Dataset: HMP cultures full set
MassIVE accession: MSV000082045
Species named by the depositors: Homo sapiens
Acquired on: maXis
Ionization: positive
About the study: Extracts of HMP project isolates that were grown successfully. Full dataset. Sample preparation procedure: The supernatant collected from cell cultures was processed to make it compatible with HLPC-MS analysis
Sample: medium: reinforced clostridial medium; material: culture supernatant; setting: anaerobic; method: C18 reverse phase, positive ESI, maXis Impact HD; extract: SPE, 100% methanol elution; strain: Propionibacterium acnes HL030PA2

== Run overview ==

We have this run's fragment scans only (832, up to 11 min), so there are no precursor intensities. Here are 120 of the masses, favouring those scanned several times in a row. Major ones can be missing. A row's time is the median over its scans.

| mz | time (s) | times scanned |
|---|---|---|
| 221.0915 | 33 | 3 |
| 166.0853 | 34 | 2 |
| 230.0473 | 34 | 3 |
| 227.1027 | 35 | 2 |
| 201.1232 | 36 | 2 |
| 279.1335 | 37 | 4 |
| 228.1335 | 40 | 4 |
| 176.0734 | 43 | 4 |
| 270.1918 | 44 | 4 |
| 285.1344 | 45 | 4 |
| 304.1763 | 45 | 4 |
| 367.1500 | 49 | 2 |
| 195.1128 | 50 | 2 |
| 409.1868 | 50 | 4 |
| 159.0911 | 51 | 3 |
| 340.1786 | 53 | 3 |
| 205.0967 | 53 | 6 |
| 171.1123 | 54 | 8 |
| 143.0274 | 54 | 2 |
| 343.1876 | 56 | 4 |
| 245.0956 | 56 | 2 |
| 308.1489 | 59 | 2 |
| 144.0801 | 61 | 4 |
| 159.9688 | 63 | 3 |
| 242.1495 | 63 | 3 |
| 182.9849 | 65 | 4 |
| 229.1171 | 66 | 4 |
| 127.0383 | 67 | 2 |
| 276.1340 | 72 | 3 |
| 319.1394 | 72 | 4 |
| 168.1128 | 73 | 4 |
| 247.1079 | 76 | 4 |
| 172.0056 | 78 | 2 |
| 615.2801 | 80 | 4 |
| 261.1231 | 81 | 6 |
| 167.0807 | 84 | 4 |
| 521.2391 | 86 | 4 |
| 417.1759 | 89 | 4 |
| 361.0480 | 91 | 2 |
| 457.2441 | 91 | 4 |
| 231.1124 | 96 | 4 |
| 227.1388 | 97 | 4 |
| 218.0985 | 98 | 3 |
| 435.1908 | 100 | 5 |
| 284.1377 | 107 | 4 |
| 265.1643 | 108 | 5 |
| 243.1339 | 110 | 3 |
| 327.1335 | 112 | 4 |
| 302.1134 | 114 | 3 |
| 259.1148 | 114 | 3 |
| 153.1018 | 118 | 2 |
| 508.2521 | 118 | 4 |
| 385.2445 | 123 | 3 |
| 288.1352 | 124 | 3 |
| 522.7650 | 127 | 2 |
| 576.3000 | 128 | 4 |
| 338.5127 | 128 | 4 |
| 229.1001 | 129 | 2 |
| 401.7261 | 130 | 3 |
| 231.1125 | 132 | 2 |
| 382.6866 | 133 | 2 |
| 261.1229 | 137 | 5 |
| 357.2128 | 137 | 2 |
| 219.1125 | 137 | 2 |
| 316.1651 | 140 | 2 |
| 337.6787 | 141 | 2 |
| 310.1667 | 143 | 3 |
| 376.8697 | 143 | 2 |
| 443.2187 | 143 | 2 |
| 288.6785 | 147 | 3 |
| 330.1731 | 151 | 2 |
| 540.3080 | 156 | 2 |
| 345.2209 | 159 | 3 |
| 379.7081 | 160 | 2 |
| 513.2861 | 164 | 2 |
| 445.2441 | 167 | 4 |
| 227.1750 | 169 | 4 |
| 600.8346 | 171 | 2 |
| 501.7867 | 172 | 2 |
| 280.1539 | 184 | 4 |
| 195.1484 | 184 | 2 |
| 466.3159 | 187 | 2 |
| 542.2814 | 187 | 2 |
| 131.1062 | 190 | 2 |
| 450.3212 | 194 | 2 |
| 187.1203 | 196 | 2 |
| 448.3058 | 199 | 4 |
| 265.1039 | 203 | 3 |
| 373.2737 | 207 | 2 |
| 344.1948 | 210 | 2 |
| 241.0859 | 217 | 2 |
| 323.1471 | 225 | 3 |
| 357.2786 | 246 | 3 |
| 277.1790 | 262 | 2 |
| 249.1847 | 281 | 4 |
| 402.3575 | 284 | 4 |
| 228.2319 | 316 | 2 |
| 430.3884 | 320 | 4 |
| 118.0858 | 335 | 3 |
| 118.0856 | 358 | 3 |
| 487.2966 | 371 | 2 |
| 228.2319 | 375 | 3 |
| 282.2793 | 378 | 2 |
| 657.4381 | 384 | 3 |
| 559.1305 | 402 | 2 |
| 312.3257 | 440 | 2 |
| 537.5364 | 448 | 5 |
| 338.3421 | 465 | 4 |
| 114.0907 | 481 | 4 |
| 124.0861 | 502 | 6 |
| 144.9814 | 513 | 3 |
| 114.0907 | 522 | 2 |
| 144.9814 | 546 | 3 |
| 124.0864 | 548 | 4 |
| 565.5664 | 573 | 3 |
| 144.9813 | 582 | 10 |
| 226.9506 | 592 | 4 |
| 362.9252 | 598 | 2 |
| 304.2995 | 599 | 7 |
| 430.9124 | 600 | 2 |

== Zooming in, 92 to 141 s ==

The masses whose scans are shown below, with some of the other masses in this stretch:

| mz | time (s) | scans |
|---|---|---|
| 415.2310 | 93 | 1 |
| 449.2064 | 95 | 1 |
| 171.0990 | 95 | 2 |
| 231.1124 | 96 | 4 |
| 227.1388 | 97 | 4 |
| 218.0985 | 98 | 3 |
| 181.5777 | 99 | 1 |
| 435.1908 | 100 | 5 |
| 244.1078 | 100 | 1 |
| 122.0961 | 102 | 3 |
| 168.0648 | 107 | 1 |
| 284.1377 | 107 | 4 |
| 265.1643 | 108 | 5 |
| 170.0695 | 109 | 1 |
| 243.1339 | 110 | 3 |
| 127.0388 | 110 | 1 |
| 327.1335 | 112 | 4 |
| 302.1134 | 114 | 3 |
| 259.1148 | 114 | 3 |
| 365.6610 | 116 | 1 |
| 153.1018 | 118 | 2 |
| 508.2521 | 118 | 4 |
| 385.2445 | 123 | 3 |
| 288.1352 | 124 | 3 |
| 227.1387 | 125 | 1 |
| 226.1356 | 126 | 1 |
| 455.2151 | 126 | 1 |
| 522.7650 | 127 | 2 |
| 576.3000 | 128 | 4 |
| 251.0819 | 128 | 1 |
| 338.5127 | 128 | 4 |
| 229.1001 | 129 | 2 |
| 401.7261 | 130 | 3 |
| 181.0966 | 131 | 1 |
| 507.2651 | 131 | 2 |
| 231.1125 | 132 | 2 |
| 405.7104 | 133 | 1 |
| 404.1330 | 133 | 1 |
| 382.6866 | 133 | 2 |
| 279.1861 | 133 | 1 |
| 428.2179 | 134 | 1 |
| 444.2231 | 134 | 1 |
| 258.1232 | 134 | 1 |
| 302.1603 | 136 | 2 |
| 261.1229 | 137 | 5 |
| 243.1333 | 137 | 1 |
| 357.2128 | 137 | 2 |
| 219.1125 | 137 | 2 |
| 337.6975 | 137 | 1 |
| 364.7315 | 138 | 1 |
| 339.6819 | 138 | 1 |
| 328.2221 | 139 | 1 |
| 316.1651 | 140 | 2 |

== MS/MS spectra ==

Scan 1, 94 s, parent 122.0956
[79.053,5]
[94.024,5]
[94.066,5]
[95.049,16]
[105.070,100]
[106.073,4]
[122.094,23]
The ion is C8H12N+. This scan alone may not settle the call. (p = 0.94).
Peak assignments: 105.070 C8H9+ (NH3 lost)

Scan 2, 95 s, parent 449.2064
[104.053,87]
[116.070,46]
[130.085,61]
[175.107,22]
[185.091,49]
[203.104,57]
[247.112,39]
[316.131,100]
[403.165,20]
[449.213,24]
Best ion formula, uncertain: C18H33N4O7S+. (p = 0.58).
Ranked candidates for C18H32N4O7S [M+H]+: CSCCC(NC(=O)C(NC(=O)C(N)C(C)O)C(C)O)C(=O)N1CCCC1C(=O)O, p=0.38; something else, p=0.62
Peak assignments: 403.165 C16H27N4O6S+ (C2H6O lost); 316.131 C13H22N3O4S+ (C5H11NO3 lost); 247.112 C10H19N2O3S+; 203.104 C11H13N3O+•; 185.091 C8H13N2O3+; 175.107 C7H15N2O3+; 130.085 C6H12NO2+; 116.070 C5H10NO2+; 104.053 C4H10NS+

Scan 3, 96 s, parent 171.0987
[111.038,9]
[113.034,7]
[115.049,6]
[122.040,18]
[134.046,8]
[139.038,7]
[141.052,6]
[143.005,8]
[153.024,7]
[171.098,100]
Small ions: 115.049 C4H7N2O2+, 113.034 C4H5N2O2+. No formula scored well. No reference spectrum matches.

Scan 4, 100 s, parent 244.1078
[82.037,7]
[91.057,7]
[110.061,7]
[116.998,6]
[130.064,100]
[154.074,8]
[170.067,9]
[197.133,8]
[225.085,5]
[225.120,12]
C13H14N3O2+; most likely C13H13N3O2 as [M+H]+. No structure assigned. (p = 0.84).
Peak assignments: 130.064 C9H8N+ (C4H6N2O2 lost); 110.061 C6H8NO+ (C7H6N2O lost)

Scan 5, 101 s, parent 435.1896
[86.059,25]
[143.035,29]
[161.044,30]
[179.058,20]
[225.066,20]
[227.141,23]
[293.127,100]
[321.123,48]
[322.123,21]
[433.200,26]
Small ions: 86.059 C4H8NO+. No formula scored well. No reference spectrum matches.

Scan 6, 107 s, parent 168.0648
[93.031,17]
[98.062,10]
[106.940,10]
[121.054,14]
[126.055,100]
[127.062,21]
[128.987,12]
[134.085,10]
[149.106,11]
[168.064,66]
C8H10NO3+; most likely C8H9NO3 as [M+H]+. No structure assigned.

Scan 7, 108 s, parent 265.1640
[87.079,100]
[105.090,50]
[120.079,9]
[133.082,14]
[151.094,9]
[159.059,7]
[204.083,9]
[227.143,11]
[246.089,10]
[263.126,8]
Best ion formula, uncertain: C12H25O6+. (p = 0.69).
Ranked candidates for C12H24O6 [M+H]+: 18-Crown-6, C1COCCOCCOCCOCCOCCO1, p=0.10; 2-ethoxy-2-(4-methoxybutoxy)-2-propoxyacetic acid, CCCOC(OCC)(OCCCCOC)C(=O)O, p=0.03; something else, p=0.87
Peak assignments: 105.090 C5H13O2+ (C7H12O4 lost); 87.079 C5H11O+ (C7H14O5 lost)

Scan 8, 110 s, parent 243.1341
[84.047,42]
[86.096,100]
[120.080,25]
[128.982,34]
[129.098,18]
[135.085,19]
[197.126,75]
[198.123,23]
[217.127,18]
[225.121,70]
The ion is C11H19N2O4+.

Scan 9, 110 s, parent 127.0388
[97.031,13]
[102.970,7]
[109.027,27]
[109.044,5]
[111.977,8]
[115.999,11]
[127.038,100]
The ion is C6H7O3+.

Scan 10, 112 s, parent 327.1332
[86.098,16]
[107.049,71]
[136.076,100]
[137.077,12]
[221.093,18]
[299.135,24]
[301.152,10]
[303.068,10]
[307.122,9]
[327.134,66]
C18H19N2O4+; most likely C18H18N2O4 as [M+H]+. No structure assigned. (p = 0.87). Likely class: Carboxylic acids and derivatives.
Ranked candidates for C18H18N2O4 [M+H]+: O=C1NC(Cc2ccc(O)cc2)C(=O)NC1Cc1ccc(O)cc1, p=0.49; something else, p=0.51
Peak assignments: 327.134 C18H19N2O4+ (precursor); 221.093 C11H13N2O3+ (C7H6O lost); 136.076 C8H10NO+ (C10H9NO3 lost); 107.049 C7H7O+

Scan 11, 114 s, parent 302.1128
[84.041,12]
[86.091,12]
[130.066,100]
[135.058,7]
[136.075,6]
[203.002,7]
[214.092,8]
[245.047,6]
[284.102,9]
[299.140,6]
Best ion formula, uncertain: C15H16N3O4+. (p = 0.63).
Peak assignments: 284.102 C15H14N3O3+ (H2O lost); 136.075 C8H10NO+ (C7H6N2O3 lost); 130.066 C9H8N+ (C6H8N2O4 lost)

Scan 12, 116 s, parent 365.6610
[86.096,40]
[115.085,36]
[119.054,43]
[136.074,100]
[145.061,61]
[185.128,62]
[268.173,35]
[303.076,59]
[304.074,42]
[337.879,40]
Small ions: 115.085 C5H11N2O+, 86.096 C5H12N+. Possible markers: 86.096 (leucine or isoleucine immonium). No formula scored well. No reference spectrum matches.

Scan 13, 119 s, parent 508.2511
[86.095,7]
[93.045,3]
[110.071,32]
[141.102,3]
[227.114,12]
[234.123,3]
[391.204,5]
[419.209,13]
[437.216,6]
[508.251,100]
C22H34N7O7+; most likely C22H33N7O7 as [M+H]+. No structure assigned. (p = 0.83). Likely class: Polypeptides.
Ranked candidates for C22H33N7O7 [M+H]+: CC(C)CC(NC(=O)CNC(=O)C1CCC(=O)N1)C(=O)NC(Cc1cnc[nH]1)C(=O)NC(C)C(=O)O (in silico), p=0.12; CCC(C)C(NC(=O)CNC(=O)C1CCC(=O)N1)C(=O)NC(Cc1cnc[nH]1)C(=O)NC(C)C(=O)O (in silico), p=0.07; something else, p=0.81
Peak assignments: 508.251 C22H34N7O7+ (precursor); 419.209 C15H29N7O7+•; 391.204 C15H29N5O7+•; 234.123 C12H16N3O2+; 227.114 C9H15N4O3+; 141.102 C7H13N2O+; 110.071 C5H8N3+; 93.045 C5H5N2+; 86.095 C5H12N+

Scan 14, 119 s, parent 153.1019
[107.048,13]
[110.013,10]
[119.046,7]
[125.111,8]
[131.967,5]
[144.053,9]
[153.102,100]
C8H13N2O+; most likely C8H12N2O as [M+H]+. No structure assigned.

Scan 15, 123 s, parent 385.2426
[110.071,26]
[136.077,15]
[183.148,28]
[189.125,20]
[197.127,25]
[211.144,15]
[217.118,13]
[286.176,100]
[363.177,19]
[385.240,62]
No formula scored well. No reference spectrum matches.

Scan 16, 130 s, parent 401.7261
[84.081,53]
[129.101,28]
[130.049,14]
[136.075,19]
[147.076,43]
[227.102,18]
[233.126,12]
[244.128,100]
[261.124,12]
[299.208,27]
Small ions: 84.081 C5H10N+. Possible markers: 84.081 (lysine or pipecolate immonium). No formula scored well. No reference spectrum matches.

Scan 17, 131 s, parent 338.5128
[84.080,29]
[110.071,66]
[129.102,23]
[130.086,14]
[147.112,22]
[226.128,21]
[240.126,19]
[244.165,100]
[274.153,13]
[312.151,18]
Small ions: 84.080 C5H10N+. Possible markers: 84.080 (lysine or pipecolate immonium). No formula scored well. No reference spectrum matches.

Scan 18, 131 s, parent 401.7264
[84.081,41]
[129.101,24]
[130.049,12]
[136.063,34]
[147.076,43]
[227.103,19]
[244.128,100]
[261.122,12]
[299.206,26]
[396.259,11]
Small ions: 130.049 C5H8NO3+, 84.081 C5H10N+. Possible markers: 84.081 (lysine or pipecolate immonium). No formula scored well. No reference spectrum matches.

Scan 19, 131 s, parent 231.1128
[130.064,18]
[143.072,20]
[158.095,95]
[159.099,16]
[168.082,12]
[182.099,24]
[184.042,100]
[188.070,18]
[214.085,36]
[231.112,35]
C13H15N2O2+; most likely C13H14N2O2 as [M+H]+. No structure assigned. (p = 0.81).
Ranked candidates for C13H14N2O2 [M+H]+: Tetrahydroharman-3-carboxylic acid, CC1NC(C(=O)O)Cc2c1[nH]c1ccccc21, p=0.21; something else, p=0.79
Peak assignments: 231.112 C13H15N2O2+ (precursor); 214.085 C13H12NO2+ (NH3 lost); 188.070 C11H10NO2+ (C2H5N lost); 158.095 C11H12N+ (C2H3NO2 lost); 143.072 C10H9N+•; 130.064 C9H8N+ (C4H7NO2 lost)

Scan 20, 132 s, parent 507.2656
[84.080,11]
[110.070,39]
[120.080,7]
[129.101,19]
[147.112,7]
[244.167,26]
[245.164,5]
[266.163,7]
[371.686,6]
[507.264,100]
Small ions: 120.080 C8H10N+, 84.080 C5H10N+. Possible markers: 120.080 (phenylalanine immonium), 84.080 (lysine or pipecolate immonium). No formula scored well. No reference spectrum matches.

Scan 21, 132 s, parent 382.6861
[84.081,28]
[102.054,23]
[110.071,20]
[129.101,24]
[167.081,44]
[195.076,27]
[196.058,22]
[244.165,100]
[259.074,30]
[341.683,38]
Small ions: 102.054 C4H8NO2+, 84.081 C5H10N+. Possible markers: 84.081 (lysine or pipecolate immonium). No formula scored well. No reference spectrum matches.

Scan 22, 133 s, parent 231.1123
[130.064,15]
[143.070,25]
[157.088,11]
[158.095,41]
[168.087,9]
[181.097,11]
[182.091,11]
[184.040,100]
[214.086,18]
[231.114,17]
C13H15N2O2+; most likely C13H14N2O2 as [M+H]+. No structure assigned. Much of the strong signal is not assigned to this ion.

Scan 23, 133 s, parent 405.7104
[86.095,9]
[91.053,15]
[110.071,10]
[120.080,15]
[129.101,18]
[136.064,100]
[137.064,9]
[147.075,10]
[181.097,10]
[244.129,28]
Small ions: 147.075 C5H11N2O3+, 91.053 C7H7+, 86.095 C5H12N+. No formula scored well. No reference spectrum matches.

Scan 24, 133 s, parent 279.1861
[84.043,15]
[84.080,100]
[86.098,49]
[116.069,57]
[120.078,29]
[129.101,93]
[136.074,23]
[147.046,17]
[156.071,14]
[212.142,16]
Best ion formula, uncertain: C19H23N2+. This scan alone may not settle the call. Much of the strong signal is not assigned to this ion.

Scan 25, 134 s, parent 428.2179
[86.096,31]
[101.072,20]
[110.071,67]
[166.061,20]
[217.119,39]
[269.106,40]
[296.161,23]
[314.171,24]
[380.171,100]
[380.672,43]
Small ions: 101.072 C4H9N2O+, 86.096 C5H12N+. Possible markers: 86.096 (leucine or isoleucine immonium). No formula scored well. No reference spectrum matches.

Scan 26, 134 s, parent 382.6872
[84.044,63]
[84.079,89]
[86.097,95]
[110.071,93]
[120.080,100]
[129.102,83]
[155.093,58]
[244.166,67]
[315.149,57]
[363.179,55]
Small ions: 120.080 C8H10N+, 86.097 C5H12N+, 84.079 C5H10N+, 84.044 C4H6NO+. Possible markers: 120.080 (phenylalanine immonium), 86.097 (leucine or isoleucine immonium), 84.079 (lysine or pipecolate immonium). No formula scored well. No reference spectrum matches.

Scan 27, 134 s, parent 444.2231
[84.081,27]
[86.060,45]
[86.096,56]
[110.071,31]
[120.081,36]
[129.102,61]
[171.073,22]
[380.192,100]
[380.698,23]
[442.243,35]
Small ions: 129.102 C6H13N2O+, 120.081 C8H10N+, 86.096 C5H12N+, 86.060 C4H8NO+, 84.081 C5H10N+. Possible markers: 120.081 (phenylalanine immonium), 86.096 (leucine or isoleucine immonium), 84.081 (lysine or pipecolate immonium). No formula scored well. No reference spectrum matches.

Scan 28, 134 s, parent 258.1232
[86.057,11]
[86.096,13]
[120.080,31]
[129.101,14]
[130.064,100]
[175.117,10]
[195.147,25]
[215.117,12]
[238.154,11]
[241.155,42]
C14H16N3O2+; most likely C14H15N3O2 as [M+H]+. No structure assigned. (p = 0.87).
Ranked candidates for C14H15N3O2 [M+H]+: Indolemycin, CN=C1N=C(O)C(C(C)c2c[nH]c3ccccc23)O1, p=0.32; something else, p=0.68
Peak assignments: 215.117 C13H15N2O+ (HNCO lost); 130.064 C9H8N+ (C5H8N2O2 lost); 120.080 C8H10N+ (C6H6N2O2 lost)

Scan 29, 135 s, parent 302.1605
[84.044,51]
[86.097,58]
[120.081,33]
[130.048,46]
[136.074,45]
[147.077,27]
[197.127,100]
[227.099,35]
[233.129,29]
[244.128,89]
Small ions: 120.081 C8H10N+, 86.097 C5H12N+. Possible markers: 120.081 (phenylalanine immonium), 86.097 (leucine or isoleucine immonium). No formula scored well. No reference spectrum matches.

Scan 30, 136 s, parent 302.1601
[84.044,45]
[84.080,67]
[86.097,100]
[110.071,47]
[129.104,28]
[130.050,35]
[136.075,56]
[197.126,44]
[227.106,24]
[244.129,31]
Small ions: 130.050 C5H8NO3+, 86.097 C5H12N+, 84.080 C5H10N+, 84.044 C4H6NO+. Possible markers: 86.097 (leucine or isoleucine immonium), 84.080 (lysine or pipecolate immonium), 84.044 (glutamate or glutamine fragment). No formula scored well. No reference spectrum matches.

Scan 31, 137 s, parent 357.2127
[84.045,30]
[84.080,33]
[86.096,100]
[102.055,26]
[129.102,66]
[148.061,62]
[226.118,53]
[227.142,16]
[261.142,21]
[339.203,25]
C16H29N4O5+; most likely C16H28N4O5 as [M+H]+. No structure assigned. (p = 0.85).
Peak assignments: 339.203 C16H27N4O4+ (H2O lost); 261.142 C11H21N2O5+ (C5H8N2 lost); 227.142 C14H17N3+•; 226.118 C10H16N3O3+ (C6H13NO2 lost); 148.061 C5H10NO4+; 129.102 C6H13N2O+; 102.055 C4H8NO2+; 86.096 C5H12N+; 84.080 C5H10N+; 84.045 C4H6NO+

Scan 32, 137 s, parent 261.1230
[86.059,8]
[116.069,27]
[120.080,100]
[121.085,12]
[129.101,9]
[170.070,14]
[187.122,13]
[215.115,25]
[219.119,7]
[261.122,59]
[M+H]+ of C14H16N2O3; best candidate, uncertain: cyclo(Phe-4-Hyp), O=C1C(Cc2ccccc2)N=C(O)C2CC(O)CN12. (p = 0.54). Likely class: Carboxylic acids and derivatives.
Ranked candidates for C14H16N2O3 [M+H]+: cyclo(Phe-4-Hyp), O=C1C(Cc2ccccc2)N=C(O)C2CC(O)CN12, p=0.54; cyclo(-L-Phe-D-6-Hyp), O=C1C(Cc2ccccc2)N=C(O)C2(O)CCCN12, p=0.10; O=C1NC(Cc2ccccc2)C(=O)N2CCC(O)C12, p=0.06; 3S-hydroxylcyclo(S-Pro-S-Phe), O=C1NC(Cc2ccccc2)C(=O)N2C(O)CCC12, p=0.04; something else, p=0.26
Peak assignments: 261.122 C14H17N2O3+ (precursor); 187.122 C12H15N2+ (C2H2O3 lost); 129.101 C6H13N2O+ (C8H4O2 lost); 120.080 C8H10N+ (C6H7NO3 lost); 116.069 C5H10NO2+ (C9H7NO lost); 86.059 C4H8NO+ (C10H9NO2 lost)

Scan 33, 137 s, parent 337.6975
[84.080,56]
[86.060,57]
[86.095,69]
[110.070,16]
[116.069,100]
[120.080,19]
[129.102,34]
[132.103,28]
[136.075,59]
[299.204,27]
Small ions: 132.103 C6H14NO2+, 116.069 C5H10NO2+, 86.095 C5H12N+, 86.060 C4H8NO+, 84.080 C5H10N+. Possible markers: 86.095 (leucine or isoleucine immonium), 84.080 (lysine or pipecolate immonium). No formula scored well. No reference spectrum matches.

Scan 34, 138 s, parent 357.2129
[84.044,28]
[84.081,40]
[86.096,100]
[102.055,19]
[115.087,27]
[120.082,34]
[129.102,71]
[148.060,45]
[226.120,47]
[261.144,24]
C16H29N4O5+; most likely C16H28N4O5 as [M+H]+. No structure assigned. (p = 0.70).
Peak assignments: 261.144 C11H21N2O5+ (C5H8N2 lost); 148.060 C5H10NO4+; 129.102 C6H13N2O+; 120.082 C8H10N+; 115.087 C5H11N2O+; 102.055 C4H8NO2+; 86.096 C5H12N+; 84.081 C5H10N+; 84.044 C4H6NO+

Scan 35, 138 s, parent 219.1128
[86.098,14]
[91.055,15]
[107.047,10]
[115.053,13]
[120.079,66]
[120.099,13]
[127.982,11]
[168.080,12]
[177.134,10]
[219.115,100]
Small ions: 91.055 C7H7+. Possible markers: 91.055 (benzyl or tropylium). No formula scored well. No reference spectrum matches.

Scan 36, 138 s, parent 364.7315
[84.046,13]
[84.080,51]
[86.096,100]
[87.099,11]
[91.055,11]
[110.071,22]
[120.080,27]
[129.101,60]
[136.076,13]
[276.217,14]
Small ions: 136.076 C8H10NO+, 91.055 C7H7+, 86.096 C5H12N+, 84.080 C5H10N+. Possible markers: 86.096 (leucine or isoleucine immonium), 84.080 (lysine or pipecolate immonium). No formula scored well. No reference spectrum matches.

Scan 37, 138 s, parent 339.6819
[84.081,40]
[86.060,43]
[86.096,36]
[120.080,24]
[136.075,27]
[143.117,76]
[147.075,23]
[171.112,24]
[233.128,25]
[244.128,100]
Small ions: 86.096 C5H12N+, 86.060 C4H8NO+, 84.081 C5H10N+. Possible markers: 86.096 (leucine or isoleucine immonium), 84.081 (lysine or pipecolate immonium). No formula scored well. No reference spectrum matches.

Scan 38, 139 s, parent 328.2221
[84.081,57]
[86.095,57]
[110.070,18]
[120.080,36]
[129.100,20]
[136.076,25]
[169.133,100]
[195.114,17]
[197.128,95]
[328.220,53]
Best ion formula, uncertain: C16H30N3O4+. (p = 0.61).
Ranked candidates for C16H29N3O4 [M+H]+: Pro-Val-Ile, CCC(C)C(NC(=O)C(NC(=O)C1CCCN1)C(C)C)C(=O)O, p=0.10; something else, p=0.90
Peak assignments: 328.220 C16H30N3O4+ (precursor); 197.128 C10H17N2O2+ (C6H13NO2 lost); 169.133 C9H17N2O+ (C7H13NO3 lost); 136.076 C8H10NO+ (C8H20N2O3 lost); 120.080 C8H10N+; 110.070 C5H8N3+; 86.095 C5H12N+; 84.081 C5H10N+

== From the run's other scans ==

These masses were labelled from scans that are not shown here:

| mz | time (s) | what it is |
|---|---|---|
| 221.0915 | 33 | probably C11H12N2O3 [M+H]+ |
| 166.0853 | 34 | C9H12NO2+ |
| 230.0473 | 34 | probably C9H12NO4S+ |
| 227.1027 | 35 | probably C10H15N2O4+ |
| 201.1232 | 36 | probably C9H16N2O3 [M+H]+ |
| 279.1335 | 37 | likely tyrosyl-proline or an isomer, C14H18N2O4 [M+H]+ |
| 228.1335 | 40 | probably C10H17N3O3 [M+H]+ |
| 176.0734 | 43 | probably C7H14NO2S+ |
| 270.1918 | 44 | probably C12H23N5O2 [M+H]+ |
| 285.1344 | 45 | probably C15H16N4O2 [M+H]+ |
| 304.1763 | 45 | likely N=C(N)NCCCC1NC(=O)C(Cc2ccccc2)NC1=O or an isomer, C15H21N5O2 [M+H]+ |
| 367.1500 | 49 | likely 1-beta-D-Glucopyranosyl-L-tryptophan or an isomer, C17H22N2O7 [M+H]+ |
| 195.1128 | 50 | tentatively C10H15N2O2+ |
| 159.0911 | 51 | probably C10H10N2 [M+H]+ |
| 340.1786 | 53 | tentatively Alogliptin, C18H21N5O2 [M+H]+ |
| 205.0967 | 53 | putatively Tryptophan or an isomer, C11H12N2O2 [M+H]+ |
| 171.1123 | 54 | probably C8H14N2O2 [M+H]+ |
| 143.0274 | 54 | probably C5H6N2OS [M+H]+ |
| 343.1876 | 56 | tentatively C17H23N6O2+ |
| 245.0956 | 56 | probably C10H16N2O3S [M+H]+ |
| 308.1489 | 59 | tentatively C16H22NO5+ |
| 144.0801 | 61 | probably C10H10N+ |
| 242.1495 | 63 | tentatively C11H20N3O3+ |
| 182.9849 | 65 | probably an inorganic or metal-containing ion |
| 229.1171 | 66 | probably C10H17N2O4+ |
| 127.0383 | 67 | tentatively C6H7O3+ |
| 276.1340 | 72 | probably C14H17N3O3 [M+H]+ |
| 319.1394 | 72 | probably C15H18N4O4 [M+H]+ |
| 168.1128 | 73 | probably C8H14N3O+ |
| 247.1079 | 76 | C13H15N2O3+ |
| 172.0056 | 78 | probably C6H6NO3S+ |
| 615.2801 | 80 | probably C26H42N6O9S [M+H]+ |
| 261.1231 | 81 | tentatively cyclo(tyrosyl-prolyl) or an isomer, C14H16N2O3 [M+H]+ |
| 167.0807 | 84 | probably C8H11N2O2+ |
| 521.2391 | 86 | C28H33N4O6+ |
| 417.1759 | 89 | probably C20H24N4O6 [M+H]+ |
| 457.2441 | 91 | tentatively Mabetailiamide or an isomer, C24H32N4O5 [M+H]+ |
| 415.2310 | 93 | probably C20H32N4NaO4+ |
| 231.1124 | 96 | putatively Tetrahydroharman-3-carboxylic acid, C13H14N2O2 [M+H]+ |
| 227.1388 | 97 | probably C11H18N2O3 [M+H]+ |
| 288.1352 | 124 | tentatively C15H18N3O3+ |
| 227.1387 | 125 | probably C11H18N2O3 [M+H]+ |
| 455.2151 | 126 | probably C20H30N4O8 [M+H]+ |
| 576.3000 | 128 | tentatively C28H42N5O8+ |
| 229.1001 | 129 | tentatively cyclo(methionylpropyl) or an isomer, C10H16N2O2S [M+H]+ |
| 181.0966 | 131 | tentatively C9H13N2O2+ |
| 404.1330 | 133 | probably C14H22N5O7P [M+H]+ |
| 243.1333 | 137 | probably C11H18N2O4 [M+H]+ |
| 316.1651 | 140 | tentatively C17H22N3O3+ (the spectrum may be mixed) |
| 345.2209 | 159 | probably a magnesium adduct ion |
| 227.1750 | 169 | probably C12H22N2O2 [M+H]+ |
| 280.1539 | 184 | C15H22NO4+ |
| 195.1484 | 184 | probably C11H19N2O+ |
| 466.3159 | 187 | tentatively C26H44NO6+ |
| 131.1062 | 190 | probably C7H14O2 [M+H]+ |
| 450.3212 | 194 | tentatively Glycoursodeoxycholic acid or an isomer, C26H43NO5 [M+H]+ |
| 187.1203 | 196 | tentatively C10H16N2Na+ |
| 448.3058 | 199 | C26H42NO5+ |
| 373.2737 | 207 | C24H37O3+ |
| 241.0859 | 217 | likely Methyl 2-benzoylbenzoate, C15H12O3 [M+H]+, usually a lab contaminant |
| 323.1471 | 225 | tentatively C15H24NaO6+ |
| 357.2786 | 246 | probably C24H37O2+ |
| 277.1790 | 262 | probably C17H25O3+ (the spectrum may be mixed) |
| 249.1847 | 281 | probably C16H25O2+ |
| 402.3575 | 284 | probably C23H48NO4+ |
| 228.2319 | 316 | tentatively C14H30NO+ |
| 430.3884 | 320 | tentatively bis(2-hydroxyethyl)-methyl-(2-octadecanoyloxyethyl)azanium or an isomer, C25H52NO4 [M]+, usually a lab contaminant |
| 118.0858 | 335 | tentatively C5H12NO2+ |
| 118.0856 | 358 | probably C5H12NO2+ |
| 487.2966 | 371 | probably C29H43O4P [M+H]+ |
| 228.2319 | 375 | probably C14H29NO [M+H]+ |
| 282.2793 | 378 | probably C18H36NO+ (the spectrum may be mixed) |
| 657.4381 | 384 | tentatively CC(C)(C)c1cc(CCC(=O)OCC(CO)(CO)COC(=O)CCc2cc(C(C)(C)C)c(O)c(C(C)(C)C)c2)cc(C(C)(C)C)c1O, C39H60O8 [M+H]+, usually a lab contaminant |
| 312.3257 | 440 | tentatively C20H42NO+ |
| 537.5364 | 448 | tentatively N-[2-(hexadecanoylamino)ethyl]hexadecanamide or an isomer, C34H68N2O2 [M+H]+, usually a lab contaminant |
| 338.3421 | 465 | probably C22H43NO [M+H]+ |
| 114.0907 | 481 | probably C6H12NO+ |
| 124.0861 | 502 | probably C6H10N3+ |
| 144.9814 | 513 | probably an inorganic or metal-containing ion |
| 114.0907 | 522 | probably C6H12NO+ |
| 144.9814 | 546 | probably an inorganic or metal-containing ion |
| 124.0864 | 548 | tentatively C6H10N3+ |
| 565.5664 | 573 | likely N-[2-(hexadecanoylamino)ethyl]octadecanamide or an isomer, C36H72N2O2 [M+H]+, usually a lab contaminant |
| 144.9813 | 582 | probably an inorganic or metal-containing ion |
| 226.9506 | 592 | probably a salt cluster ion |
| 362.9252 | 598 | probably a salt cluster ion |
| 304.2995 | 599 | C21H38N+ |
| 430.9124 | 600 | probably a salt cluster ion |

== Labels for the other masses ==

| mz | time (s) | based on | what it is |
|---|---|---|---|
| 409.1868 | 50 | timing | probably [2M+H]+ of the molecule that gives 205.0967 (putatively Tryptophan or an isomer) |
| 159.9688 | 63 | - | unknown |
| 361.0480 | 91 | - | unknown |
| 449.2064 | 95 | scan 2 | tentatively C18H33N4O7S+ |
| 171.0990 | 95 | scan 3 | unknown |
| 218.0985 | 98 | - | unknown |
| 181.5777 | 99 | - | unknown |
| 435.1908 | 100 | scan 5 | unknown |
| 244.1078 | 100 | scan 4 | probably C13H13N3O2 [M+H]+ |
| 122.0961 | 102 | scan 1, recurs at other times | probably C8H12N+ (perhaps background, or a peak's tail) |
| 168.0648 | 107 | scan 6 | probably C8H9NO3 [M+H]+ |
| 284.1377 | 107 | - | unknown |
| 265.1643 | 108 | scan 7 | tentatively C12H25O6+ |
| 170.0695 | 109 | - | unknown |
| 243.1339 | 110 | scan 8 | probably C11H19N2O4+ |
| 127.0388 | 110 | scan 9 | probably C6H7O3+ |
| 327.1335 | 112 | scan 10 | probably C18H18N2O4 [M+H]+ |
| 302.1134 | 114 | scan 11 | tentatively C15H16N3O4+ |
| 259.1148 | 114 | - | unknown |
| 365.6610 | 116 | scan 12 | unknown |
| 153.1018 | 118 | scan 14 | probably C8H12N2O [M+H]+ |
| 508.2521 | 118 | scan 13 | probably C22H33N7O7 [M+H]+ |
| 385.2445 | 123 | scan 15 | unknown |
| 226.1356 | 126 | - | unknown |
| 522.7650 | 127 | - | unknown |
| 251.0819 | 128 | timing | probably [M+Na]+ of the molecule that gives 229.1001 (tentatively cyclo(methionylpropyl) or an isomer) |
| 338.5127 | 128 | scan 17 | unknown |
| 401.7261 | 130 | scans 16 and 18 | unknown |
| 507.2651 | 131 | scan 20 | unknown |
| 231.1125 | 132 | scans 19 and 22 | probably C13H14N2O2 [M+H]+ |
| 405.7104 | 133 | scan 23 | unknown |
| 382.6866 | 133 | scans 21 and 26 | unknown |
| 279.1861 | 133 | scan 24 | tentatively C19H23N2+ (the spectrum may be mixed) |
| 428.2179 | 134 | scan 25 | unknown |
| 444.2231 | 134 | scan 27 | unknown |
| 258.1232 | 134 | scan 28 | probably C14H15N3O2 [M+H]+ |
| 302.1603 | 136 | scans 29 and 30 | unknown |
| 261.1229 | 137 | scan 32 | tentatively cyclo(Phe-4-Hyp), C14H16N2O3 [M+H]+ |
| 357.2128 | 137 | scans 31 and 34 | probably C16H28N4O5 [M+H]+ |
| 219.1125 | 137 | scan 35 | unknown |
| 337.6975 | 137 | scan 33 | unknown |
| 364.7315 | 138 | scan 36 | unknown |
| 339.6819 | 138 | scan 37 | unknown |
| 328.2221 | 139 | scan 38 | tentatively C16H30N3O4+ |
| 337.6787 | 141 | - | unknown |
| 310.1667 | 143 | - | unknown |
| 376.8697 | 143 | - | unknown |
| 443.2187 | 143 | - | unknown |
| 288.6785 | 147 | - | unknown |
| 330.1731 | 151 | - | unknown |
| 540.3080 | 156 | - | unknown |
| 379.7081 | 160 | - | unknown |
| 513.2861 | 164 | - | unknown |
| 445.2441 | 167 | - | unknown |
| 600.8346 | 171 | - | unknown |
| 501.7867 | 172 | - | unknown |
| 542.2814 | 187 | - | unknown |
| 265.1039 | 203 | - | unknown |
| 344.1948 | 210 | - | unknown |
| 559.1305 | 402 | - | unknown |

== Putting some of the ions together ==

- At 53 s, 2 masses probably come from one molecule, putatively Tryptophan or an isomer (C11H12N2O2): 205.0967 [M+H]+ and 409.1868 [2M+H]+.
- At 129 s, 2 masses probably come from one molecule, tentatively cyclo(methionylpropyl) or an isomer (C10H16N2O2S): 229.1001 [M+H]+ and 251.0819 [M+Na]+.